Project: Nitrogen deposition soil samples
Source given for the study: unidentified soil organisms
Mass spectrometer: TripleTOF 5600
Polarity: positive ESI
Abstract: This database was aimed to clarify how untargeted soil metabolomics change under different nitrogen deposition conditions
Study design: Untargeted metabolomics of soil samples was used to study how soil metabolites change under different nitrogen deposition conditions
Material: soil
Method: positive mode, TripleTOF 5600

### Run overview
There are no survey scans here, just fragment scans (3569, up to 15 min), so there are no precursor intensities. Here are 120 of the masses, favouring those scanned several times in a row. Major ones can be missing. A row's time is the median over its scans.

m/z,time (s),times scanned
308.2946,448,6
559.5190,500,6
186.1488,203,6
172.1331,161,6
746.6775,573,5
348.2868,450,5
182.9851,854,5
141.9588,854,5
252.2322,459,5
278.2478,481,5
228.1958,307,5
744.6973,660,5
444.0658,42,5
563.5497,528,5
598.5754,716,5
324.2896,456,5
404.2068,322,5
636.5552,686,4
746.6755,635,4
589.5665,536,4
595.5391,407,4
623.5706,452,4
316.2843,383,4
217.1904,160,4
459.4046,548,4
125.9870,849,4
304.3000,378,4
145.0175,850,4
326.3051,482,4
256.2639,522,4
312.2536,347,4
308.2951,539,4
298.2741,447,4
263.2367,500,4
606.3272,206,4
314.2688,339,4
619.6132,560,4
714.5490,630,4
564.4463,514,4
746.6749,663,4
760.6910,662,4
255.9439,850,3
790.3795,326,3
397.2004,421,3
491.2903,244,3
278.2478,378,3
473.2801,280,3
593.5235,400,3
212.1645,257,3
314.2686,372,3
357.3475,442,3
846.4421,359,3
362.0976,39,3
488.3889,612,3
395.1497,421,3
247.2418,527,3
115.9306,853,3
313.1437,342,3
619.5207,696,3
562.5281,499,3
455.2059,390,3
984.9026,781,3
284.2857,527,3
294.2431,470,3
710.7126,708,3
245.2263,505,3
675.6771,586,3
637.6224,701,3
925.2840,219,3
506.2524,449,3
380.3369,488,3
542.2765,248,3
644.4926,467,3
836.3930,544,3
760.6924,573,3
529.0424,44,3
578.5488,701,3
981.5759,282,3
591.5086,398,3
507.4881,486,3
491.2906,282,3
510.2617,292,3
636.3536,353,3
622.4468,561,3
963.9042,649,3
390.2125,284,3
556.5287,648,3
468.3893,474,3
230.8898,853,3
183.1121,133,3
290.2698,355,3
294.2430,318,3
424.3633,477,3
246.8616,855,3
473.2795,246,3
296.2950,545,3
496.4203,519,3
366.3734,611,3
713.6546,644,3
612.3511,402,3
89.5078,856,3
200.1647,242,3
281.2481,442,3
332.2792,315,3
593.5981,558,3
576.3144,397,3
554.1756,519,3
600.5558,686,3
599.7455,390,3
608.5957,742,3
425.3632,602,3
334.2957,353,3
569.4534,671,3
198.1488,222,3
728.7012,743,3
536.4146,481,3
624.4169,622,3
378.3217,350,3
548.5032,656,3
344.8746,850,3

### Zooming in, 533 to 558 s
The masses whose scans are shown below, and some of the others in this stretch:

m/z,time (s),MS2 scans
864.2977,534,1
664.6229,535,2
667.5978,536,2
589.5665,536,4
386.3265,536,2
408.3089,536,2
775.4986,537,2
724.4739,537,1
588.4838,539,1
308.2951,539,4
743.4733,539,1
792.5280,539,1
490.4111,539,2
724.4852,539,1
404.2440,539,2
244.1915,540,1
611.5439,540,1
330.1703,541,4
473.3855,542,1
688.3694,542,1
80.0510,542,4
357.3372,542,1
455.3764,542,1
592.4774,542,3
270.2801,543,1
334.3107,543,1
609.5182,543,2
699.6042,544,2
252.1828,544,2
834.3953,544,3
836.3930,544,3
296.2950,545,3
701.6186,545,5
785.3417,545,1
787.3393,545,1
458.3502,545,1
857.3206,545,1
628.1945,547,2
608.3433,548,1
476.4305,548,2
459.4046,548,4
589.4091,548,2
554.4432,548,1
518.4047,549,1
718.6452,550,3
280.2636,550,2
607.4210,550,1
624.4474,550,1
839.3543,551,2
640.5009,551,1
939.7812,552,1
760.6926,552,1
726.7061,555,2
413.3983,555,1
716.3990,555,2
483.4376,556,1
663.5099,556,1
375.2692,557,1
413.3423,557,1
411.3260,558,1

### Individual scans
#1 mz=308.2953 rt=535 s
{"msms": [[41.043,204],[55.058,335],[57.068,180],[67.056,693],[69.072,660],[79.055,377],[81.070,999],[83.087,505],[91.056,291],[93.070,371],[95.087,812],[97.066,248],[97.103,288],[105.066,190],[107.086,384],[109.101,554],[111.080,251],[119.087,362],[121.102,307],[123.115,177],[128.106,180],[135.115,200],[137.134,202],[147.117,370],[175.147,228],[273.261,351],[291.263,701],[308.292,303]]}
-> C20H38NO+; most likely C20H37NO as [M+H]+. No structure assigned. (p = 0.74).
Peak assignments:
- 57.068: C4H9+
- 79.055: C6H7+
- 81.070: C6H9+
- 83.087: C6H11+
- 93.070: C7H9+
- 95.087: C7H11+
- 97.066: C6H9O+
- 107.086: C8H11+
- 109.101: C8H13+
- 111.080: C7H11O+
- 119.087: C9H11+
- 121.102: C9H13+
- 128.106: C7H14NO+
- 147.117: C11H15+
- 308.292: precursor

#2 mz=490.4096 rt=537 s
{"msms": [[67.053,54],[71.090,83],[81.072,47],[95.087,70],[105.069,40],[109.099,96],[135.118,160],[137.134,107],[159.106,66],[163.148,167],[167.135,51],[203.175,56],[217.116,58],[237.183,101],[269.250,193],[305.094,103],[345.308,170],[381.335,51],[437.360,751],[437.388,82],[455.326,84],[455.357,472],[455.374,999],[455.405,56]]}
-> C27H56NO6+; most likely C27H52O6 as [M+NH4]+. No structure assigned. A better scan would help confirm this. (p = 0.89).
Peak assignments:
- 67.053: C5H7+
- 95.087: C7H11+
- 105.069: C8H9+
- 109.099: C8H13+
- 135.118: C10H15+
- 137.134: C10H17+
- 163.148: C12H19+
- 237.183: C15H25O2+
- 381.335: C24H45O3+
- 437.360: C27H49O4+
- 455.374: C27H51O5+

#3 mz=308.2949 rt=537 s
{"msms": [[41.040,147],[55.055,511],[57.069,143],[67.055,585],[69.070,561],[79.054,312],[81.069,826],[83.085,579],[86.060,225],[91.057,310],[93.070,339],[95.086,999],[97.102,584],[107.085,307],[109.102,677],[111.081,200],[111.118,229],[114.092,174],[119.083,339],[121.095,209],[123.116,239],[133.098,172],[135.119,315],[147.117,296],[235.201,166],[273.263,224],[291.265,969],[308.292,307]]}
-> C20H38NO+; most likely C20H37NO as [M+H]+. No structure assigned. (p = 0.85).
Peak assignments:
- 41.040: C3H5+
- 55.055: C4H7+
- 57.069: C4H9+
- 67.055: C5H7+
- 69.070: C5H9+
- 79.054: C6H7+
- 81.069: C6H9+
- 83.085: C6H11+
- 86.060: C4H8NO+
- 93.070: C7H9+
- 95.086: C7H11+
- 97.102: C7H13+
- 107.085: C8H11+
- 109.102: C8H13+
- 111.081: C7H11O+
- 111.118: C8H15+
- 114.092: C6H12NO+
- 123.116: C9H15+
- 147.117: C11H15+
- 308.292: precursor

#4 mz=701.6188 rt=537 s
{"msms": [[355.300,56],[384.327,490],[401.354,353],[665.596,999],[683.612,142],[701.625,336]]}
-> Tentatively CCCCCCC(O)CCCCCCCCCCC(=O)NCc1cccc(CNC(=O)CCCCCCCCCCC(O)CCCCCC)c1 or a related isomer (C44H80N2O4, [M+H]+). (p = 0.55).
Peak assignments:
- 355.300: C25H39O+
- 384.327: C26H42NO+
- 401.354: C26H45N2O+
- 665.596: C44H77N2O2+
- 683.612: C44H79N2O3+
- 701.625: precursor

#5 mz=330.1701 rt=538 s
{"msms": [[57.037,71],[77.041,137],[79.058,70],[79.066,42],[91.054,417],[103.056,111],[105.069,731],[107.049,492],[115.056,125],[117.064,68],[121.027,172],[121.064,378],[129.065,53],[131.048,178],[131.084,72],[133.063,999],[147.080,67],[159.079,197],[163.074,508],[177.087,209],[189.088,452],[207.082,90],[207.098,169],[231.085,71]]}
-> Composition C19H24NO4+; not identified further. (p = 1.00). Class: Benzene and substituted derivatives.
Peak assignments:
- 91.054: C7H7+
- 103.056: C8H7+
- 105.069: C8H9+
- 107.049: C7H7O+
- 115.056: C9H7+
- 121.027: C7H5O2+
- 121.064: C8H9O+
- 131.048: C9H7O+
- 131.084: C10H11+
- 147.080: C10H11O+
- 159.079: C11H11O+
- 163.074: C10H11O2+

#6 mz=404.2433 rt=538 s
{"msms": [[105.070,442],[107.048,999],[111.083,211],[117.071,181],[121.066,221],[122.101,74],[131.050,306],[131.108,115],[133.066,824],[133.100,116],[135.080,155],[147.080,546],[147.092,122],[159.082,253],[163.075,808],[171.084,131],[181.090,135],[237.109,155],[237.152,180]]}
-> C23H34NO5+; most likely C23H33NO5 as [M+H]+. No structure assigned. (p = 0.85).
Peak assignments:
- 105.070: C8H9+
- 107.048: C7H7O+
- 117.071: C9H9+
- 121.066: C8H9O+
- 131.050: C9H7O+
- 133.066: C9H9O+
- 133.100: C10H13+
- 135.080: C9H11O+
- 147.080: C10H11O+
- 159.082: C11H11O+
- 163.075: C10H11O2+

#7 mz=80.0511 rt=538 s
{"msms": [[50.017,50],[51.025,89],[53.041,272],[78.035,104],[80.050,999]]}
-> Composition C5H6N+; not identified further.

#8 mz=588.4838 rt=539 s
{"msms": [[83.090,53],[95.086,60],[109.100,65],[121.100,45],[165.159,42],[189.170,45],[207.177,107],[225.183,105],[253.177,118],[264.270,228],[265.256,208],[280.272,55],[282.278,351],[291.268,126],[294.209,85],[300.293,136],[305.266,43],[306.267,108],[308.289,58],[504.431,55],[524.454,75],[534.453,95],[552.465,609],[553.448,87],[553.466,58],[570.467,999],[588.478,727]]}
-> C33H66NO7+; most likely C33H65NO7 as [M+H]+. No structure assigned. (p = 0.96).
Peak assignments:
- 95.086: C7H11+
- 109.100: C8H13+
- 121.100: C9H13+
- 225.183: C14H25O2+
- 253.177: C15H25O3+
- 264.270: C18H34N+
- 282.278: C18H36NO+
- 291.268: C20H35O+
- 294.209: C17H28NO3+
- 305.266: C17H37O4+
- 534.453: C33H60NO4+
- 552.465: C33H62NO5+
- 553.448: C33H61O6+
- 570.467: C33H64NO6+
- 588.478: precursor

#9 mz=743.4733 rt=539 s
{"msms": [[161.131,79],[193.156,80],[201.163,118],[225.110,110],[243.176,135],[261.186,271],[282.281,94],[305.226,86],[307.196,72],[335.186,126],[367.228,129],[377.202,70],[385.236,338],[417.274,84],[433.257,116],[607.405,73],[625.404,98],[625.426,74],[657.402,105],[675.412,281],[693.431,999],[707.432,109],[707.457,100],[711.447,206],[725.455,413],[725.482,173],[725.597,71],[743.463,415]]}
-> Tentative composition C43H67O10+. (p = 0.60).
Possible structures for C43H66O10 [M+H]+ (probability):
- Nyalolide, COC(=O)C12CC(=O)C(C(C)C)CC(=O)C(C)CCCC(C)CC(=O)C1CC(C)=C1CC(OC(C)=O)C(C)(O)C3CCC(C)(O)C(CCC(C)=CC12)O3 (14%)
- C=C1CC2CCC34CCC(O3)C3(C)OC5CCC(CC(=O)CC6C(CC7OC(CCC1O2)CC(C)C7=C)OC(CC(O)CC)C6C)OC5C(O4)C3OC (10%)
- COC(=O)C12CC(=O)C(C(C)C)CC(=O)C(C)CCCC(C)CC(=O)C1CC(C)=C1C(O)CC(C)(O)C3CCC(C)(OC(C)=O)C(CCC(C)=CC12)O3 (4%)
- something else (72%)
Peak assignments:
- 161.131: C12H17+
- 201.163: C15H21+
- 225.110: C12H17O4+
- 243.176: C17H23O+
- 261.186: C17H25O2+
- 305.226: C23H29+
- 335.186: C19H27O5+
- 367.228: C24H31O3+
- 385.236: C24H33O4+
- 417.274: C29H37O2+
- 433.257: C25H37O6+
- 625.404: C38H57O7+
- 657.402: C38H57O9+
- 675.412: C38H59O10+
- 693.431: C42H61O8+
- 707.457: C43H63O8+
- 711.447: C42H63O9+
- 725.455: C43H65O9+

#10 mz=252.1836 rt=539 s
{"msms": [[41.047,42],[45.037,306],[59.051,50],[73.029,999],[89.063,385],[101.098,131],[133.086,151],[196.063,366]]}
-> [M+NH4]+ of C11H22O5; best candidate, uncertain: 2-[2-(2-butoxyethoxy)ethoxy]ethyl formate, CCCCOCCOCCOCCOC=O. (p = 0.57). Class: Carboxylic acids and derivatives.
Possible structures for C11H22O5 [M+NH4]+ (probability):
- 2-[2-(2-butoxyethoxy)ethoxy]ethyl formate, CCCCOCCOCCOCCOC=O (57%)
- something else (43%)
Peak assignments:
- 59.051: C3H7O+
- 73.029: C3H5O2+
- 101.098: C6H13O+
- 133.086: C6H13O3+

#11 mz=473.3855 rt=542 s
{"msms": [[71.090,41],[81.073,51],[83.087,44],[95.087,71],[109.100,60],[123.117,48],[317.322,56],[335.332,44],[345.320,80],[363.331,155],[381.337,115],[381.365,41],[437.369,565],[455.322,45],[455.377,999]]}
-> Appears at about the same time as scan 2, and the two masses fit one molecule, C27H52O6, as [M+NH4]+ there and [M+H]+ here. Tentatively the lipid MG 24:1;O2 (C27H52O6, [M+H]+). A better scan would help confirm this. (p = 0.67).
Peak assignments:
- 95.087: C7H11+
- 109.100: C8H13+
- 123.117: C9H15+
- 335.332: C23H43O+
- 381.337: C24H45O3+
- 455.377: C27H51O5+

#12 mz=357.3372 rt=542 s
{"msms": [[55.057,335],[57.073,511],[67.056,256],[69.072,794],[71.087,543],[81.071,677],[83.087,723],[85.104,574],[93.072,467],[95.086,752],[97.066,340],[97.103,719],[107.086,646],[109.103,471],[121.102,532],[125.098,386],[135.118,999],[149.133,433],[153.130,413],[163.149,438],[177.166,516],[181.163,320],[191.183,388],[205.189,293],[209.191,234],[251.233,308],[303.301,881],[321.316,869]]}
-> C22H45O3+; most likely C22H44O3 as [M+H]+. No structure assigned. (p = 0.94). Class: Fatty Acyls.
Possible structures for C22H44O3 [M+H]+ (probability):
- 22-hydroxydocosanoate, O=C(O)CCCCCCCCCCCCCCCCCCCCCO (31%)
- 9-hydroxydocosanoic acid, CCCCCCCCCCCCCC(O)CCCCCCCC(=O)O (3%)
- something else (66%)
Peak assignments:
- 71.087: C5H11+
- 81.071: C6H9+
- 95.086: C7H11+
- 97.066: C6H9O+
- 107.086: C8H11+
- 121.102: C9H13+
- 125.098: C8H13O+
- 135.118: C10H15+
- 149.133: C11H17+
- 163.149: C12H19+
- 303.301: C22H39+
- 321.316: C22H41O+

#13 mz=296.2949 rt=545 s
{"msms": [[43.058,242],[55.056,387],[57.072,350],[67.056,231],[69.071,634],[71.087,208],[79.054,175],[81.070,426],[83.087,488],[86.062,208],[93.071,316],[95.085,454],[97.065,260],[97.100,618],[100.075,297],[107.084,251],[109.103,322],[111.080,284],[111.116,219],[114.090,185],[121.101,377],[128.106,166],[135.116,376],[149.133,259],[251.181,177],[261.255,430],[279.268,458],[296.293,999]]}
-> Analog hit: FA 22:1 amide | [M+H]+ | delta -42.0470 | -C3H6. Ion C19H38NO+, neutral C19H37NO. Reads as C3H6 fewer (shorter chain). Treat the relationship as a lead only.
Peak assignments:
- 69.071: C5H9+
- 71.087: C5H11+
- 79.054: C6H7+
- 81.070: C6H9+
- 83.087: C6H11+
- 93.071: C7H9+
- 95.085: C7H11+
- 97.065: C6H9O+
- 97.100: C7H13+
- 100.075: C5H10NO+
- 107.084: C8H11+
- 109.103: C8H13+
- 111.080: C7H11O+
- 111.116: C8H15+
- 114.090: C6H12NO+
- 121.101: C9H13+
- 128.106: C7H14NO+
- 135.116: C10H15+
- 149.133: C11H17+
- 261.255: C19H33+
- 279.268: C19H35O+
- 296.293: precursor

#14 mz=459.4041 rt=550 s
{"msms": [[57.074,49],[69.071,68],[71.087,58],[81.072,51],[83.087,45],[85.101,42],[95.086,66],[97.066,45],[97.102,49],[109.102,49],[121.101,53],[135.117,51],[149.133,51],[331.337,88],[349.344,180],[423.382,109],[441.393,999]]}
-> Probably MG 24:0;O, C27H54O5, as [M+H]+. (p = 0.70).
Peak assignments:
- 69.071: C5H9+
- 85.101: C6H13+
- 95.086: C7H11+
- 97.066: C6H9O+
- 97.102: C7H13+
- 109.102: C8H13+
- 121.101: C9H13+
- 135.117: C10H15+
- 149.133: C11H17+
- 331.337: C24H43+
- 349.344: C24H45O+
- 423.382: C27H51O3+
- 441.393: C27H53O4+

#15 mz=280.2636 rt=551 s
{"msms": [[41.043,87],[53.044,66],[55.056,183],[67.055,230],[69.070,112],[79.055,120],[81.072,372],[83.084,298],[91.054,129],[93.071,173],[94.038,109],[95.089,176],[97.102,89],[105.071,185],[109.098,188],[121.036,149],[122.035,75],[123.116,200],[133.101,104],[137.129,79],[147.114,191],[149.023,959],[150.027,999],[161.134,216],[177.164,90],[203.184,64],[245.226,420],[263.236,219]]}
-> Composition C18H34NO+; not identified further. A better scan would help confirm this. Some main peaks are unassigned, so the spectrum may be mixed.

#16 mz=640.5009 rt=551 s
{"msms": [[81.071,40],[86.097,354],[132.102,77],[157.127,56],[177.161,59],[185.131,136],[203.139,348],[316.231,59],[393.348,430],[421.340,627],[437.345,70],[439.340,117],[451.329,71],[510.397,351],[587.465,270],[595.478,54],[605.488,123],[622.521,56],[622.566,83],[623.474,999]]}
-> Precursor loses NH3 to 623.474. By mass alone: 86.097 C5H12N+. Formula candidates: C39H66N3O4+, score 0.29.

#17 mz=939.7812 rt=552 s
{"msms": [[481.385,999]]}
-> Comes out with scan 14, and the two masses fit one molecule, C27H54O5, as [M+H]+ there and [2M+Na]+ here. Going by this scan only: Tentative composition C63H103O5+. (p = 0.72)

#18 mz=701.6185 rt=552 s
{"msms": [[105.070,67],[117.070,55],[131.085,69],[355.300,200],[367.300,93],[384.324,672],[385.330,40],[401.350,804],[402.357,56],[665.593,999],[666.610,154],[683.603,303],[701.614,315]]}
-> Tentatively CCCCCCC(O)CCCCCCCCCCC(=O)NCc1cccc(CNC(=O)CCCCCCCCCCC(O)CCCCCC)c1 or a related isomer (C44H80N2O4, [M+H]+). (p = 0.54). Class: Fatty Acyls.
Peak assignments:
- 105.070: C8H9+
- 117.070: C9H9+
- 131.085: C10H11+
- 355.300: C25H39O+
- 367.300: C26H39O+
- 384.324: C26H42NO+
- 401.350: C26H45N2O+
- 402.357: C23H48NO4+
- 665.593: C44H77N2O2+
- 683.603: C44H79N2O3+
- 701.614: precursor

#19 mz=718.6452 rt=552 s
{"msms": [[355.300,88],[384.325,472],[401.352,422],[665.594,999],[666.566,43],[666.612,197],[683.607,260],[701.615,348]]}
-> C44H84N3O4+; most likely C44H80N2O4 as [M+NH4]+. No structure assigned. (p = 0.72).
Peak assignments:
- 355.300: C25H39O+
- 401.352: C26H45N2O+
- 665.594: C44H77N2O2+
- 666.612: C40H80N3O4+
- 683.607: C44H79N2O3+
- 701.615: C44H81N2O4+

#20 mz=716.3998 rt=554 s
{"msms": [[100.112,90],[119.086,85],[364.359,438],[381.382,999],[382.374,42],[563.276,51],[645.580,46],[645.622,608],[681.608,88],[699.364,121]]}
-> By mass alone: 119.086 C9H11+, 100.112 C6H14N+.

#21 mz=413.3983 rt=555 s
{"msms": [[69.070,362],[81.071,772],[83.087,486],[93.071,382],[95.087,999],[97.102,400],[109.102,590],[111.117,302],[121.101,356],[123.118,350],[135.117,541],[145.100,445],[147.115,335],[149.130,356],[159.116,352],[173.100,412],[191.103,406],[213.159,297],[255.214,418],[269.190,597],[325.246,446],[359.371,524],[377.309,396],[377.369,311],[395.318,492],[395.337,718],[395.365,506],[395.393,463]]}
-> By mass alone: 135.117 C10H15+, 111.117 C8H15+, 109.102 C8H13+, 97.102 C7H13+, 95.087 C7H11+, 93.071 C7H9+, 83.087 C6H11+, 81.071 C6H9+, 69.070 C5H9+.

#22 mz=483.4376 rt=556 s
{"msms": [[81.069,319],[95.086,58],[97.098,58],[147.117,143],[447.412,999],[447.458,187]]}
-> Precursor loses HCl to 447.458. By mass alone: 147.117 C11H15+, 95.086 C7H11+.

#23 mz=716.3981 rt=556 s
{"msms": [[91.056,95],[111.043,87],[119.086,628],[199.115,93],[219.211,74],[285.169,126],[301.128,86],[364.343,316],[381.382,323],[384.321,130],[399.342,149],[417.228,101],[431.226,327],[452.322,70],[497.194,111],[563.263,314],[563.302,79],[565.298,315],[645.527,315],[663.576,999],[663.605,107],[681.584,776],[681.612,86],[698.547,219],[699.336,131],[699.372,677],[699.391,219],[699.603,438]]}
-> Precursor loses NH3 to 699.372. By mass alone: 119.086 C9H11+.

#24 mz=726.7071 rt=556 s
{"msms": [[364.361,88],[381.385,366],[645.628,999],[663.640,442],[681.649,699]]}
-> Precursor loses C2H7N to 681.649. Formula candidates: C44H92N3O4+, score 0.29.

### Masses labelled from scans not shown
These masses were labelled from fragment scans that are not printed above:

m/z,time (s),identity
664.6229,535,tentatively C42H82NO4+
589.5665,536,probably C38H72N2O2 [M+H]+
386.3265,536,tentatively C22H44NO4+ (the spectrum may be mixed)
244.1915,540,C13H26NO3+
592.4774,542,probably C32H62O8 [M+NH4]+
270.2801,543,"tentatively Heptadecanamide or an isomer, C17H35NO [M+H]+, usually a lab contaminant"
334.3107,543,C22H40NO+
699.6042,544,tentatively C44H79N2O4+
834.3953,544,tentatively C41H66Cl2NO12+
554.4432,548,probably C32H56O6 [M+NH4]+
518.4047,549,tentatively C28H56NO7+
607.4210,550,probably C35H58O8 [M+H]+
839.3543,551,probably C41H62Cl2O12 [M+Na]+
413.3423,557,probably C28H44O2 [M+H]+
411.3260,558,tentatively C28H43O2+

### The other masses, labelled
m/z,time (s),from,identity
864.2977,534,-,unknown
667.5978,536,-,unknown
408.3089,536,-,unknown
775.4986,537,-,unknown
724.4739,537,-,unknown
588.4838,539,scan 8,probably C33H65NO7 [M+H]+
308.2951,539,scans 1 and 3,probably C20H37NO [M+H]+
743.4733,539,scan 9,tentatively C43H67O10+
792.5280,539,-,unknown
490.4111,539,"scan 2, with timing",probably [M+NH4]+ of the molecule that gives 473.3855 (tentatively MG 24:1;O2)
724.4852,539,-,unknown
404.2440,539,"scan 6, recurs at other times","probably C23H33NO5 [M+H]+ (perhaps background, or a peak's tail)"
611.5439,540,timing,probably [M+Na]+ of the molecule that gives 589.5665 (C38H72N2O2)
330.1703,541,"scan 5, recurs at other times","C19H24NO4+ (perhaps background, or a peak's tail)"
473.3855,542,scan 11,"tentatively MG 24:1;O2, C27H52O6 [M+H]+"
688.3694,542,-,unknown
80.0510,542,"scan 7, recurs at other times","probably C5H6N+ (perhaps background, or a peak's tail)"
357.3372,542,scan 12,probably C22H44O3 [M+H]+
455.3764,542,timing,probably [M+H-H2O]+ of the molecule that gives 473.3855 (tentatively MG 24:1;O2)
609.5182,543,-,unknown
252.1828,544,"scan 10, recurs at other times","tentatively 2-[2-(2-butoxyethoxy)ethoxy]ethyl formate, C11H22O5 [M+NH4]+, usually a lab contaminant (perhaps background, or a peak's tail)"
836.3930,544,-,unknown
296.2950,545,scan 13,probably C19H37NO [M+H]+
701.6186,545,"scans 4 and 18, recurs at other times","tentatively CCCCCCC(O)CCCCCCCCCCC(=O)NCc1cccc(CNC(=O)CCCCCCCCCCC(O)CCCCCC)c1 or an isomer, C44H80N2O4 [M+H]+, usually a lab contaminant (perhaps background, or a peak's tail)"
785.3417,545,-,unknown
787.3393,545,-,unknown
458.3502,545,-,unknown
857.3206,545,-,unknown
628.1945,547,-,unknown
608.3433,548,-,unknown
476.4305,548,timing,probably [M+NH4]+ of the molecule that gives 459.4046 (likely MG 24:0;O)
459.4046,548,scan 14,"likely MG 24:0;O, C27H54O5 [M+H]+"
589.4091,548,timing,probably [M+H-H2O]+ of the molecule that gives 607.4210 (C35H58O8)
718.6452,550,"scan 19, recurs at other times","probably C44H80N2O4 [M+NH4]+ (perhaps background, or a peak's tail)"
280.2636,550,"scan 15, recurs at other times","probably C18H34NO+ (the spectrum may be mixed) (perhaps background, or a peak's tail)"
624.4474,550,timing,probably [M+NH4]+ of the molecule that gives 607.4210 (C35H58O8)
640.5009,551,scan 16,unknown
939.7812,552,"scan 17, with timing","tentatively C63H103O5+, though it may just be [2M+Na]+ of the molecule that gives 459.4046 (likely MG 24:0;O)"
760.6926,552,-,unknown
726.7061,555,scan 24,unknown
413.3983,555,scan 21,unknown
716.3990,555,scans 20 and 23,unknown
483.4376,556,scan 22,unknown
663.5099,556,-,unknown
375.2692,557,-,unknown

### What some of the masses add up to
- At 536 s, 2 masses probably come from one molecule, C38H72N2O2: 589.5665 [M+H]+ and 611.5439 [M+Na]+.
- At 542 s, 3 masses probably come from one molecule, tentatively MG 24:1;O2 (C27H52O6): 473.3855 [M+H]+, 490.4111 [M+NH4]+ and 455.3764 [M+H-H2O]+.
- At 548 s, 2 masses probably come from one molecule, likely MG 24:0;O (C27H54O5): 459.4046 [M+H]+ and 476.4305 [M+NH4]+.
- At 550 s, 3 masses probably come from one molecule, C35H58O8: 607.4210 [M+H]+, 624.4474 [M+NH4]+ and 589.4091 [M+H-H2O]+.